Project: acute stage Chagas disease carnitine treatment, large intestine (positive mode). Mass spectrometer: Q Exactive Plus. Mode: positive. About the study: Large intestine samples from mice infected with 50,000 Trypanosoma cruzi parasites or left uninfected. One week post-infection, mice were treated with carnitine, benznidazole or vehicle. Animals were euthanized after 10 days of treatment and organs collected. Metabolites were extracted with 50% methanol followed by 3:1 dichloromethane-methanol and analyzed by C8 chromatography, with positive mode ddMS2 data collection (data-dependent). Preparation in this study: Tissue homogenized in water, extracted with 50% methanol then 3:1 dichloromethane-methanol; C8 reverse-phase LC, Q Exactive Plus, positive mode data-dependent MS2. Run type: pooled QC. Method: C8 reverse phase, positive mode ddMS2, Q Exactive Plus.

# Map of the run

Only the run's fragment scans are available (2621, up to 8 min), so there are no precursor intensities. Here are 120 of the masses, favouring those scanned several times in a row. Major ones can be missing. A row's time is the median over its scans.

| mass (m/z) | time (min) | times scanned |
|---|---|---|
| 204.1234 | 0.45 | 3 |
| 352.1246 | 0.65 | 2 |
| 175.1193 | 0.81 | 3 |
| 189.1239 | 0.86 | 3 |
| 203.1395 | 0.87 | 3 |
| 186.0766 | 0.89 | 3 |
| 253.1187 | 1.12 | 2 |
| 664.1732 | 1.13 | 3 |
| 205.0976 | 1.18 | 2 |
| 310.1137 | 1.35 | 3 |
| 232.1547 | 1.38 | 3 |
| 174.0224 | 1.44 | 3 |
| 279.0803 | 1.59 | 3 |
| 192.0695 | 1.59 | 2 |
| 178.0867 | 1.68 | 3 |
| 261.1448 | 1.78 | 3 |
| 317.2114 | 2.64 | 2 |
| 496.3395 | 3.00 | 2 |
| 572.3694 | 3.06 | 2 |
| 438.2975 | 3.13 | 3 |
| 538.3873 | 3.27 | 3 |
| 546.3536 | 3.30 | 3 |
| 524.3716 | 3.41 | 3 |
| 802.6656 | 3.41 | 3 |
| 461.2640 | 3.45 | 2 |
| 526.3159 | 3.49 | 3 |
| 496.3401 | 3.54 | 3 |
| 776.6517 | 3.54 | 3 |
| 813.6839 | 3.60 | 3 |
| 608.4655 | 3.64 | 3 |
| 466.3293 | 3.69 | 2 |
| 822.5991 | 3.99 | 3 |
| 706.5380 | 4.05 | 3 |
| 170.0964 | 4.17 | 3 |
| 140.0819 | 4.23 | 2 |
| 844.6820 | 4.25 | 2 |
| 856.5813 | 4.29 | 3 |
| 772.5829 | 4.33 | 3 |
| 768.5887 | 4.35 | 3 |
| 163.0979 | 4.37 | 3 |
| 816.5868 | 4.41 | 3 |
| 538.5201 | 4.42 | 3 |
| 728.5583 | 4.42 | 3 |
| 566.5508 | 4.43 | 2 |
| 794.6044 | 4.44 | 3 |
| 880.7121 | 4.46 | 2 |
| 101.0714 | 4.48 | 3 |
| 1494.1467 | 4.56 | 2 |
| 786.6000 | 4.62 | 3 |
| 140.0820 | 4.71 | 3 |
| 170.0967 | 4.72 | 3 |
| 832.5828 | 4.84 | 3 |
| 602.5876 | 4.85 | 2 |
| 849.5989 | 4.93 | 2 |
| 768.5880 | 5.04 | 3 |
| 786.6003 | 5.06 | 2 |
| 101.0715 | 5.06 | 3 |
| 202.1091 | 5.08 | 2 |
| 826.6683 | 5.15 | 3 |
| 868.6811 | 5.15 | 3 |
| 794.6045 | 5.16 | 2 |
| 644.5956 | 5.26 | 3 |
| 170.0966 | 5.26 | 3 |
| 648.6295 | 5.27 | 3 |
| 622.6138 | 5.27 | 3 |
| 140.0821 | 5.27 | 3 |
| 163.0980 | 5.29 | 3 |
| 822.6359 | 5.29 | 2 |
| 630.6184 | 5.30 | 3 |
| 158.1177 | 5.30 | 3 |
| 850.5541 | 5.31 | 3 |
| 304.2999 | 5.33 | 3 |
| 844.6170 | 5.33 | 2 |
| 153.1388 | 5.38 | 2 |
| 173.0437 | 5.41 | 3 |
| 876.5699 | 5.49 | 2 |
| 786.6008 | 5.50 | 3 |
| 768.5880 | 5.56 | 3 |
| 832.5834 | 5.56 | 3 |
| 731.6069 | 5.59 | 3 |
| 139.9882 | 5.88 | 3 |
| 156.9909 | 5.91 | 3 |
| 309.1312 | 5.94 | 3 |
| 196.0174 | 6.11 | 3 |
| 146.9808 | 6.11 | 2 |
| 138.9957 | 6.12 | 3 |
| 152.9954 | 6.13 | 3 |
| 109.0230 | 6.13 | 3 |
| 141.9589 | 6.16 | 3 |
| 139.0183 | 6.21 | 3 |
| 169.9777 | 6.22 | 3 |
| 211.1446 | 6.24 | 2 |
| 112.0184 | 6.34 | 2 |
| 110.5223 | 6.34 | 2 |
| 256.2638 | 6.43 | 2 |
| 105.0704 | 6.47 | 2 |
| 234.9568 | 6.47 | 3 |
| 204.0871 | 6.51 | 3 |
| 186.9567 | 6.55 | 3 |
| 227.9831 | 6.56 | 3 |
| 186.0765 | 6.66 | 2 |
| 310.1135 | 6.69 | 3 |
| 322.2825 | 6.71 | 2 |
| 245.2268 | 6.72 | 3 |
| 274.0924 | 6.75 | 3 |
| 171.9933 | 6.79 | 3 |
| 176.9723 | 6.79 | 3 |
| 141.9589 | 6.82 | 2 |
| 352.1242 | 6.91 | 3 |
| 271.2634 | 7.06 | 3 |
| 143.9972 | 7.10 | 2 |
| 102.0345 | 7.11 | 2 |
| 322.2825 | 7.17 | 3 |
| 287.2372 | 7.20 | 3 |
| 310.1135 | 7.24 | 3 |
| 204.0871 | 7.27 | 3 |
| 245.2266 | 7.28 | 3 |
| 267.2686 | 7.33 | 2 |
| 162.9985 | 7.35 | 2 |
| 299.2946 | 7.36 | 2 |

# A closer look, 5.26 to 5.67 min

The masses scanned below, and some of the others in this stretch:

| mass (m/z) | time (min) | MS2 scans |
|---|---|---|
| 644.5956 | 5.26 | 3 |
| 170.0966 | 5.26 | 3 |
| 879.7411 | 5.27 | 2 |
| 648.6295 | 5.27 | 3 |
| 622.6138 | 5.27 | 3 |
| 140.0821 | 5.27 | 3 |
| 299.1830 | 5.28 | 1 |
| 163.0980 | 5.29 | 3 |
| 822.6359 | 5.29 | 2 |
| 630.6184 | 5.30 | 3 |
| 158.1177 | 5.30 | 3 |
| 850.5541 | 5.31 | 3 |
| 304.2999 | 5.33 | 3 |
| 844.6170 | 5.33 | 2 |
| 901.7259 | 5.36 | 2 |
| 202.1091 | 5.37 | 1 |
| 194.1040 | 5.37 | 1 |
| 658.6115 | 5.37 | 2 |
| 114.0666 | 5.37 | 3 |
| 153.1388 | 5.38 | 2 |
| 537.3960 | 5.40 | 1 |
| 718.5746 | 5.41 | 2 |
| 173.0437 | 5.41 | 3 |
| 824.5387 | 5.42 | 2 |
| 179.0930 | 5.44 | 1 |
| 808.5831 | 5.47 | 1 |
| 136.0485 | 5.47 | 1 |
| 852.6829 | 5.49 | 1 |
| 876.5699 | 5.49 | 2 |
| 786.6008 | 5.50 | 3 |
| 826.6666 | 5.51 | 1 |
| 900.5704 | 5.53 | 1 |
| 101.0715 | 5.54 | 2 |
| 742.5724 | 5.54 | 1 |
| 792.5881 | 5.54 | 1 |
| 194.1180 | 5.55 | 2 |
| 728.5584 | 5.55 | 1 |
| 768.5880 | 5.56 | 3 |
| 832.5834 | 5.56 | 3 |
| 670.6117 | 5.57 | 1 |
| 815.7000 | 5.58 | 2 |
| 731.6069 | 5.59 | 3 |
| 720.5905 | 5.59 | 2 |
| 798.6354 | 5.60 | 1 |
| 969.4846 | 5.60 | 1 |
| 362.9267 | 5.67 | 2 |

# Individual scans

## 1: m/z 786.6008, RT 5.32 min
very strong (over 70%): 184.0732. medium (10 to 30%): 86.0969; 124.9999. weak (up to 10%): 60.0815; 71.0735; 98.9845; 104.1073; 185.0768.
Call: phosphatidylcholine; PC 36:2; C44H84NO8P; [M+H]+.
Assigned peaks:
- 184.0732 = C5H15NO4P+
- 124.9999 = C2H6O4P+
- 86.0969 = C5H12N+
- 60.0815 = C3H10N+

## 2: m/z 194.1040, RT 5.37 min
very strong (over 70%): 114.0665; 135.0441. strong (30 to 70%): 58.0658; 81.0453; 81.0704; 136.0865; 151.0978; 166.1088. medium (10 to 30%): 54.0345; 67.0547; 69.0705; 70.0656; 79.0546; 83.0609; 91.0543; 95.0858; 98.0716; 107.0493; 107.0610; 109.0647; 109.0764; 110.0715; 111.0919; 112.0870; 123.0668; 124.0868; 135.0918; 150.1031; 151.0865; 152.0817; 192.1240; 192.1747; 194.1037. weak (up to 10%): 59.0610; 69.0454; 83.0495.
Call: Best ion formula, uncertain: C8H12N5O+. The call may need more than this one scan.
Assigned peaks:
- 194.1037 = precursor
- 166.1088 = C7H12N5+ (loss of CO)
- 152.0817 = C7H10N3O+ (loss of CH2N2)
- 151.0978 = C7H11N4+ (loss of HNCO)
- 136.0865 = C7H10N3+ (loss of CH2N2O)
- 124.0868 = C6H10N3+ (loss of C2H2N2O)
- 123.0668 = C5H7N4+ (loss of C3H5NO)
- 114.0665 = C4H8N3O+ (loss of C4H4N2)
- 112.0870 = C5H10N3+ (loss of C3H2N2O)
- 111.0919 = C6H11N2+ (loss of C2HN3O)
- 110.0715 = C5H8N3+ (loss of C3H4N2O)
- 109.0764 = C6H9N2+ (loss of C2H3N3O)
- 107.0610 = C6H7N2+ (loss of C2H5N3O)
- 98.0716 = C4H8N3+ (loss of C4H4N2O)
- 83.0609 = C4H7N2+
- 81.0453 = C4H5N2+
- 70.0656 = C4H8N+
- 69.0705 = C5H9+
- 69.0454 = C3H5N2+
- 67.0547 = C5H7+
- 59.0610 = C2H7N2+
- 58.0658 = C3H8N+
- 54.0345 = C3H4N+

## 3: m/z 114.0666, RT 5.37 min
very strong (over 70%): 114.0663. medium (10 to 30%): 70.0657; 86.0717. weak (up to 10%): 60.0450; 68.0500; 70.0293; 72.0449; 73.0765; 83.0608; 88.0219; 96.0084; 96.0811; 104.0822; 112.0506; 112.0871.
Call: Composition C4H8N3O+; not identified further.

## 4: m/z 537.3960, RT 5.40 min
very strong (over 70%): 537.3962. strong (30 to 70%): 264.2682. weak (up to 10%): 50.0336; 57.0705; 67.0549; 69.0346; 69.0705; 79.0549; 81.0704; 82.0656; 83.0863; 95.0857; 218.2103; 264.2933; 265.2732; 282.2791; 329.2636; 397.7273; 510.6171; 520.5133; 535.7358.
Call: Fragments with one fitting formula: 95.0857 C7H11+, 82.0656 C5H8N+, 81.0704 C6H9+, 79.0549 C6H7+, 67.0549 C5H7+, 57.0705 C4H9+. No formula scored well. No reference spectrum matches.

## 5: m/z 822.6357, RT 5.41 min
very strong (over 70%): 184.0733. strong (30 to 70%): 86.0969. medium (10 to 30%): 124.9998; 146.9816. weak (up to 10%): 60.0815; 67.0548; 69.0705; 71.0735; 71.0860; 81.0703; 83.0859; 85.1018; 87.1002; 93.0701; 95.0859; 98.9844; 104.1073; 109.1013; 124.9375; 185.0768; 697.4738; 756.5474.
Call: Likely the lipid PC O-40:5 (C48H88NO7P, [M+H]+).
Assigned peaks:
- 184.0733 = C5H15NO4P+
- 124.9998 = C2H6O4P+
- 95.0859 = C7H11+
- 86.0969 = C5H12N+
- 81.0703 = C6H9+
- 71.0860 = C5H11+
- 69.0705 = C5H9+
- 67.0548 = C5H7+
- 60.0815 = C3H10N+

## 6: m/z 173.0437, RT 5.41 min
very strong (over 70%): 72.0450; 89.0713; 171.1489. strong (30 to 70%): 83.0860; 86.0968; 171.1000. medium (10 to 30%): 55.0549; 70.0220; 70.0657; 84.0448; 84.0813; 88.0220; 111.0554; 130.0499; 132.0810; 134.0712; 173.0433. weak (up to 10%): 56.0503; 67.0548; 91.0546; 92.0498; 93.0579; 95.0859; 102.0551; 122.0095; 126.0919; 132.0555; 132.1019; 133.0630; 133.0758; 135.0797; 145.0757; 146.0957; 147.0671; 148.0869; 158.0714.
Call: Best ion formula, uncertain: C6H6N4NaO+. This ion alone may not settle the call. Much of the strong signal is not assigned to this ion.

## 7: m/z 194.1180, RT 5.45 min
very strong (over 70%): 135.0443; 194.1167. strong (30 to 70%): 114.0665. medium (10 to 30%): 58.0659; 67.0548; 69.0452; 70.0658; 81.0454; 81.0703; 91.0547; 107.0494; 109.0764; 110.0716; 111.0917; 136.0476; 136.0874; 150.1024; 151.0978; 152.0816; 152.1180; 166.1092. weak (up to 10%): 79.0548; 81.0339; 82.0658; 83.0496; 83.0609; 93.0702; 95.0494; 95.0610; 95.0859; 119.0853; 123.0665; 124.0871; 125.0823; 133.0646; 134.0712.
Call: Ion C11H16NO2+, likely [M+H]+ of C11H15NO2; structure open.

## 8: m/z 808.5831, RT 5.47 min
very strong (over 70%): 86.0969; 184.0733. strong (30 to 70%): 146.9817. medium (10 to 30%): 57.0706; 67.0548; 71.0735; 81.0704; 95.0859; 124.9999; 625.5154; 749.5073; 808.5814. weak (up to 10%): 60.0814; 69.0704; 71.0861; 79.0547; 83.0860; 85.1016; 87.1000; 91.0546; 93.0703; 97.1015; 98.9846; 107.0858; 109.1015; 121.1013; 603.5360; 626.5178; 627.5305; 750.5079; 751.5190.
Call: Comes out with scan 1, and the two masses fit one molecule, C44H84NO8P, as [M+H]+ there and [M+Na]+ here. The ion is then C44H84NNaO8P+.
Assigned peaks:
- 808.5814 = precursor
- 749.5073 = C41H75NaO8P+ (loss of C3H9N)
- 146.9817 = C2H5NaO4P+
- 109.1015 = C8H13+
- 95.0859 = C7H11+
- 93.0703 = C7H9+
- 86.0969 = C5H12N+
- 85.1016 = C6H13+
- 83.0860 = C6H11+
- 81.0704 = C6H9+
- 79.0547 = C6H7+
- 71.0861 = C5H11+
- 69.0704 = C5H9+
- 67.0548 = C5H7+
- 60.0814 = C3H10N+
- 57.0706 = C4H9+

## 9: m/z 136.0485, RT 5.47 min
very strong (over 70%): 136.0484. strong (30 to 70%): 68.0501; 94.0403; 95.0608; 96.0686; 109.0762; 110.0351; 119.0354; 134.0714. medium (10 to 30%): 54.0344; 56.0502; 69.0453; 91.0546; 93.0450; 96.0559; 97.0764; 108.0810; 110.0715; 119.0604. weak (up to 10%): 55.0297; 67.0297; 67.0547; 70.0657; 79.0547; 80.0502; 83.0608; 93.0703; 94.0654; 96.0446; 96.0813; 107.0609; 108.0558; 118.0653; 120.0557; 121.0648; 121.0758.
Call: Composition C4H7N3NaO+; not identified further. This ion alone may not settle the call.

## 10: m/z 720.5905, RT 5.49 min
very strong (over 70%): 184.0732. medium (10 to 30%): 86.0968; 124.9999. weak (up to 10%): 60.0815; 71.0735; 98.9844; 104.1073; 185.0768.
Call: ether phosphatidylcholine; PC O-32:0; C40H82NO7P; [M+H]+.
Assigned peaks:
- 184.0732 = C5H15NO4P+
- 124.9999 = C2H6O4P+
- 86.0968 = C5H12N+
- 60.0815 = C3H10N+

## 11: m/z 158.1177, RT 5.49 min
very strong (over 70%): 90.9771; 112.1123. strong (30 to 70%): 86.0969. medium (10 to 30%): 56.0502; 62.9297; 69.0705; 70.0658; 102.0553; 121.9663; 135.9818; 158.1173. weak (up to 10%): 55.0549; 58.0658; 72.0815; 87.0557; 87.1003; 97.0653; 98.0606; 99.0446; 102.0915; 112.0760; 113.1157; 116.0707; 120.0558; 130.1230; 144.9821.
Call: Ion C8H16NO2+, likely [M+H]+ of C8H15NO2; structure open. Class: Carboxylic acids and derivatives.
Assigned peaks:
- 158.1173 = precursor
- 130.1230 = C7H16NO+ (loss of CO)
- 116.0707 = C5H10NO2+ (loss of C3H6)
- 112.1123 = C7H14N+ (loss of CH2O2)
- 112.0760 = C6H10NO+ (loss of C2H6O)
- 102.0915 = C5H12NO+ (loss of C3H4O)
- 102.0553 = C4H8NO2+ (loss of C4H8)
- 98.0606 = C5H8NO+ (loss of C3H8O)
- 86.0969 = C5H12N+ (loss of C3H4O2)
- 72.0815 = C4H10N+ (loss of C4H6O2)
- 70.0658 = C4H8N+ (loss of C4H8O2)
- 69.0705 = C5H9+ (loss of C3H7NO2)
- 56.0502 = C3H6N+
Ranked candidates for C8H15NO2 [M+H]+:
- 2-(ethenylamino)-4-methylpentanoic acid, C=CNC(CC(C)C)C(=O)O: 0.13
- 2-methyl-4-(2-methylpropyl)-1,3-oxazolidin-5-one, CC(C)CC1NC(C)OC1=O: 0.12
- not listed: 0.75

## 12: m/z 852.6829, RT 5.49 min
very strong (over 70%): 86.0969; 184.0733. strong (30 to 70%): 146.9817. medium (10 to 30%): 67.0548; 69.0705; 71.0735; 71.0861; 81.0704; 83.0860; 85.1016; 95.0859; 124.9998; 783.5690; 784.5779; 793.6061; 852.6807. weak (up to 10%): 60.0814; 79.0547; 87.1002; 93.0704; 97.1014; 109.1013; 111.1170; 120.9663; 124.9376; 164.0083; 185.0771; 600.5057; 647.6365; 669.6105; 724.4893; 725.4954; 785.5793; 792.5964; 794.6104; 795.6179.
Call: A weak lead: PC 42:2, C50H96NO8P, [M+H-H2O]+. This ion alone may not settle the call.
Assigned peaks:
- 852.6807 = precursor
- 184.0733 = C5H15NO4P+
- 124.9998 = C2H6O4P+
- 109.1013 = C8H13+
- 97.1014 = C7H13+
- 95.0859 = C7H11+
- 93.0704 = C7H9+
- 86.0969 = C5H12N+
- 85.1016 = C6H13+
- 83.0860 = C6H11+
- 81.0704 = C6H9+
- 79.0547 = C6H7+
- 71.0861 = C5H11+
- 69.0705 = C5H9+
- 67.0548 = C5H7+
- 60.0814 = C3H10N+

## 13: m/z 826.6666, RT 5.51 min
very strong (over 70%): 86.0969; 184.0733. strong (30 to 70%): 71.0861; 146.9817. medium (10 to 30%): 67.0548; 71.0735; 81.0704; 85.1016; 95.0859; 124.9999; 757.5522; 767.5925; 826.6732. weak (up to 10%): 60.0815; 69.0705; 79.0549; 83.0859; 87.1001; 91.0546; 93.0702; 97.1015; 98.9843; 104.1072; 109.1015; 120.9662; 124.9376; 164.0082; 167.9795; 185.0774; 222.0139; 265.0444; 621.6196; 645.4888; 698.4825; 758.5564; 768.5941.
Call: Losses from the precursor: C3H9N to 767.5925. Fragments with one fitting formula: 109.1015 C8H13+, 95.0859 C7H11+, 86.0969 C5H12N+, 85.1016 C6H13+, 83.0859 C6H11+, 81.0704 C6H9+, 71.0861 C5H11+, 69.0705 C5H9+, 67.0548 C5H7+, 60.0815 C3H10N+. No formula scored well. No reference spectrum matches.

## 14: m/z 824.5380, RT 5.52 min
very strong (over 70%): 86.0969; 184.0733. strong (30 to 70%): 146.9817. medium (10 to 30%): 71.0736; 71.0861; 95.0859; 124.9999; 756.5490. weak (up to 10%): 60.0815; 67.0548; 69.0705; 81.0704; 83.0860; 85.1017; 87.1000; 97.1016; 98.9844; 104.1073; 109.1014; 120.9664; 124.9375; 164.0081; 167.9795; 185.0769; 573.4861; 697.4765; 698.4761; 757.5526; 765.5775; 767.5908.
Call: Best ion formula, uncertain: C43H80NNaO10P+. This ion alone may not settle the call.
Assigned peaks:
- 146.9817 = C2H5NaO4P+
- 109.1014 = C8H13+
- 95.0859 = C7H11+
- 86.0969 = C5H12N+
- 85.1017 = C6H13+
- 83.0860 = C6H11+
- 81.0704 = C6H9+
- 71.0861 = C5H11+
- 69.0705 = C5H9+
- 67.0548 = C5H7+
- 60.0815 = C3H10N+

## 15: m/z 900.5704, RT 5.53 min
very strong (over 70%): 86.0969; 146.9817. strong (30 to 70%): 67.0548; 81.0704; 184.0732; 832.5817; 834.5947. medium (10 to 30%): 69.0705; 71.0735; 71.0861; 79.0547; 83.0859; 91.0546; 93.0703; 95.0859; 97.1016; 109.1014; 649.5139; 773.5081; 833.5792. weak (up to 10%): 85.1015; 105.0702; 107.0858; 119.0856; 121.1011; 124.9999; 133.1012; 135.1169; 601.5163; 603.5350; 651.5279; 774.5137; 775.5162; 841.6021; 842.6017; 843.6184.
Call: Best ion formula, uncertain: C49H84NNaO10P+. This ion alone may not settle the call.
Assigned peaks:
- 773.5081 = C43H75NaO8P+
- 601.5163 = C37H70NaO4+
- 146.9817 = C2H5NaO4P+
- 135.1169 = C10H15+
- 133.1012 = C10H13+
- 121.1011 = C9H13+
- 119.0856 = C9H11+
- 109.1014 = C8H13+
- 107.0858 = C8H11+
- 105.0702 = C8H9+
- 97.1016 = C7H13+
- 95.0859 = C7H11+
- 93.0703 = C7H9+
- 91.0546 = C7H7+
- 86.0969 = C5H12N+
- 85.1015 = C6H13+
- 83.0859 = C6H11+
- 81.0704 = C6H9+
- 79.0547 = C6H7+
- 71.0861 = C5H11+
- 69.0705 = C5H9+
- 67.0548 = C5H7+

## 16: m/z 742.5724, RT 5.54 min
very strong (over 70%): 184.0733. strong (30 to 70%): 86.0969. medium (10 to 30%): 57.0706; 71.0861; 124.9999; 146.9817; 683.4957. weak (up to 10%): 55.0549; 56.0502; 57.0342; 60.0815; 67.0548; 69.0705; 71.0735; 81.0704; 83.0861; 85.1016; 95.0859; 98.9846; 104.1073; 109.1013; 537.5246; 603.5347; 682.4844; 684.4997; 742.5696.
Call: Elutes with scan 10, and the two masses fit one molecule, C40H82NO7P, as [M+H]+ there and [M+Na]+ here. The ion is then C40H82NNaO7P+.
Assigned peaks:
- 742.5696 = precursor
- 146.9817 = C2H5NaO4P+
- 86.0969 = C5H12N+
- 85.1016 = C6H13+
- 81.0704 = C6H9+
- 71.0861 = C5H11+
- 60.0815 = C3H10N+
- 57.0706 = C4H9+
- 57.0342 = C3H5O+

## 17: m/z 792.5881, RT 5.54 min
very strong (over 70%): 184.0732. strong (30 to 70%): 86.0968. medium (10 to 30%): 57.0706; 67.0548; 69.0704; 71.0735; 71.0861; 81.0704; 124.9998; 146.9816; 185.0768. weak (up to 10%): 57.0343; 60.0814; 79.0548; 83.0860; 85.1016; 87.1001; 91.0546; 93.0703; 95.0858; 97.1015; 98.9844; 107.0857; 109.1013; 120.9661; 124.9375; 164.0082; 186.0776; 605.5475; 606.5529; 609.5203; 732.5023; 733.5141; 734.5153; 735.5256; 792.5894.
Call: Likely the lipid PC O-38:6 (C46H82NO7P, [M+H]+).
Assigned peaks:
- 792.5894 = precursor
- 184.0732 = C5H15NO4P+
- 124.9998 = C2H6O4P+
- 109.1013 = C8H13+
- 97.1015 = C7H13+
- 95.0858 = C7H11+
- 93.0703 = C7H9+
- 86.0968 = C5H12N+
- 85.1016 = C6H13+
- 83.0860 = C6H11+
- 81.0704 = C6H9+
- 79.0548 = C6H7+
- 71.0861 = C5H11+
- 69.0704 = C5H9+
- 67.0548 = C5H7+
- 60.0814 = C3H10N+
- 57.0706 = C4H9+
- 57.0343 = C3H5O+

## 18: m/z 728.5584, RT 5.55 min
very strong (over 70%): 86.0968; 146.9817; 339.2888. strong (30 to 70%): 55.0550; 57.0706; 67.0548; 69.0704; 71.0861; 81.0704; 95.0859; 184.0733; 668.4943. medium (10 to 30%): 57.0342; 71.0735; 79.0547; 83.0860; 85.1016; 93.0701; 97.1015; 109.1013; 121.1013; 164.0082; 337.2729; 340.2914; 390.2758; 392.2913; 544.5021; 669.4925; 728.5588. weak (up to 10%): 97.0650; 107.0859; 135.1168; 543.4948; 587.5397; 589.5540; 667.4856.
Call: Composition C41H79NO7P+; not identified further. Class: Glycerophospholipids. This scan alone may not settle the call.
Assigned peaks:
- 728.5588 = precursor
- 589.5540 = C39H73O3+
- 587.5397 = C39H71O3+
- 543.4948 = C40H63+
- 392.2913 = C24H40O4+•
- 390.2758 = C20H41NO4P+
- 339.2888 = C21H39O3+
- 337.2729 = C21H37O3+
- 184.0733 = C5H15NO4P+
- 135.1168 = C10H15+
- 121.1013 = C9H13+
- 109.1013 = C8H13+
- 107.0859 = C8H11+
- 97.1015 = C7H13+
- 97.0650 = C6H9O+
- 95.0859 = C7H11+
- 93.0701 = C7H9+
- 86.0968 = C5H12N+
- 85.1016 = C6H13+
- 83.0860 = C6H11+
- 81.0704 = C6H9+
- 79.0547 = C6H7+
- 71.0861 = C5H11+
- 69.0704 = C5H9+
- 67.0548 = C5H7+
- 57.0706 = C4H9+
- 57.0342 = C3H5O+
- 55.0550 = C4H7+

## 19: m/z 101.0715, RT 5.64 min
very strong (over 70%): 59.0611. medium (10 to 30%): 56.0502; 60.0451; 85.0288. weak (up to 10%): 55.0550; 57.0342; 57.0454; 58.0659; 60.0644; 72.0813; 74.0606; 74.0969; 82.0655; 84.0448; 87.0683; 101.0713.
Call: Ion C4H9N2O+, likely [M+H]+ of C4H8N2O; structure open.
Assigned peaks:
- 101.0713 = precursor
- 60.0451 = C2H6NO+ (loss of C2H3N)
- 59.0611 = C2H7N2+ (loss of C2H2O)
- 58.0659 = C3H8N+ (loss of HNCO)
- 56.0502 = C3H6N+ (loss of CH3NO)

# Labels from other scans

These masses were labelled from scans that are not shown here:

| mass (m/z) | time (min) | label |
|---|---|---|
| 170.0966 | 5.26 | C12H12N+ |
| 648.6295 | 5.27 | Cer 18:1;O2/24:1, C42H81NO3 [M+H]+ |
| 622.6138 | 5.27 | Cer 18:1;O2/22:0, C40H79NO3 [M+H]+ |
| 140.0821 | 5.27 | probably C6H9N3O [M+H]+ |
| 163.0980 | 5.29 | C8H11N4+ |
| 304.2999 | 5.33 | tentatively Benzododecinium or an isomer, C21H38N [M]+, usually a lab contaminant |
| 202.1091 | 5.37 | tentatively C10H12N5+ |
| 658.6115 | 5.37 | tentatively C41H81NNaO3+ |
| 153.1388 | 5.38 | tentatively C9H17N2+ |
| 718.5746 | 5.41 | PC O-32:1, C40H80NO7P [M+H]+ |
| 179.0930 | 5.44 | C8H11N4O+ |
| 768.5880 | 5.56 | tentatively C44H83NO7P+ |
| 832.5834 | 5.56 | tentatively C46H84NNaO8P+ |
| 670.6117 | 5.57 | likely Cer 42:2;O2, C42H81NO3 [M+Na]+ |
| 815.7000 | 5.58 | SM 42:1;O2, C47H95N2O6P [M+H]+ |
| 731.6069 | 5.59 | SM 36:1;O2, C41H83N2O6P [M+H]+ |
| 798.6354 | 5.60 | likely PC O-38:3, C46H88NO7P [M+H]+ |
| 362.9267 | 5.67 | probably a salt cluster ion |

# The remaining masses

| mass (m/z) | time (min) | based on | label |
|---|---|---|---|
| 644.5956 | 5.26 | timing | probably [M+Na]+ of the molecule that gives 622.6138 (Cer 18:1;O2/22:0) |
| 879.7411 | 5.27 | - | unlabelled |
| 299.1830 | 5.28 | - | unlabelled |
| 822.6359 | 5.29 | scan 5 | likely PC O-40:5, C48H88NO7P [M+H]+ |
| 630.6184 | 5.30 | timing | probably [M+H-H2O]+ of the molecule that gives 648.6295 (Cer 18:1;O2/24:1) |
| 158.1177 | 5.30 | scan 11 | probably C8H15NO2 [M+H]+ |
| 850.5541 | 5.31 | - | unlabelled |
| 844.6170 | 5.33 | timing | probably [M+Na]+ of the molecule that gives 822.6359 (likely PC O-40:5) |
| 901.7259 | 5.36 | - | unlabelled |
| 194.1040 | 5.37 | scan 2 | tentatively C8H12N5O+ |
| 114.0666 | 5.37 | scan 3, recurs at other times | probably C4H8N3O+ (perhaps background, or a peak's tail) |
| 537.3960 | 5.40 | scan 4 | unlabelled |
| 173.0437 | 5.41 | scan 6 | tentatively C6H6N4NaO+ (the spectrum may be mixed) |
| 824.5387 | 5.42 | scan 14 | tentatively C43H80NNaO10P+ |
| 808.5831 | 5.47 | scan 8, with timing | probably [M+Na]+ of the molecule that gives 786.6008 (PC 36:2) |
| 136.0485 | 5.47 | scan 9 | probably C4H7N3NaO+ |
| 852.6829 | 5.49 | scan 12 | tentatively PC 42:2, C50H96NO8P [M+H-H2O]+ |
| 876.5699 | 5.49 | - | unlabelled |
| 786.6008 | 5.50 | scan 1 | PC 36:2, C44H84NO8P [M+H]+ |
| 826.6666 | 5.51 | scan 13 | unlabelled |
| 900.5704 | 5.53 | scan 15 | tentatively C49H84NNaO10P+ |
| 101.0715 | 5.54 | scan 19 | probably C4H8N2O [M+H]+ |
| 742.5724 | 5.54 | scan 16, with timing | probably [M+Na]+ of the molecule that gives 720.5905 (PC O-32:0) |
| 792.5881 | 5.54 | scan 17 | likely PC O-38:6, C46H82NO7P [M+H]+ |
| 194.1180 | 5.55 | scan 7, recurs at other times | probably C11H15NO2 [M+H]+ (perhaps background, or a peak's tail) |
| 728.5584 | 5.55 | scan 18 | probably C41H79NO7P+ |
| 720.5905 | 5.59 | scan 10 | PC O-32:0, C40H82NO7P [M+H]+ |
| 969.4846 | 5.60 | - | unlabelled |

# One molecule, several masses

- At 5.27 min, 2 masses probably come from one molecule, Cer 18:1;O2/24:1 (C42H81NO3): 648.6295 [M+H]+ and 630.6184 [M+H-H2O]+.
- At 5.27 min, 2 masses probably come from one molecule, Cer 18:1;O2/22:0 (C40H79NO3): 622.6138 [M+H]+ and 644.5956 [M+Na]+.
- At 5.29 min, 2 masses probably come from one molecule, likely PC O-40:5 (C48H88NO7P): 822.6359 [M+H]+ and 844.6170 [M+Na]+.
- At 5.50 min, 2 masses probably come from one molecule, PC 36:2 (C44H84NO8P): 786.6008 [M+H]+ and 808.5831 [M+Na]+.
- At 5.59 min, 2 masses probably come from one molecule, PC O-32:0 (C40H82NO7P): 720.5905 [M+H]+ and 742.5724 [M+Na]+.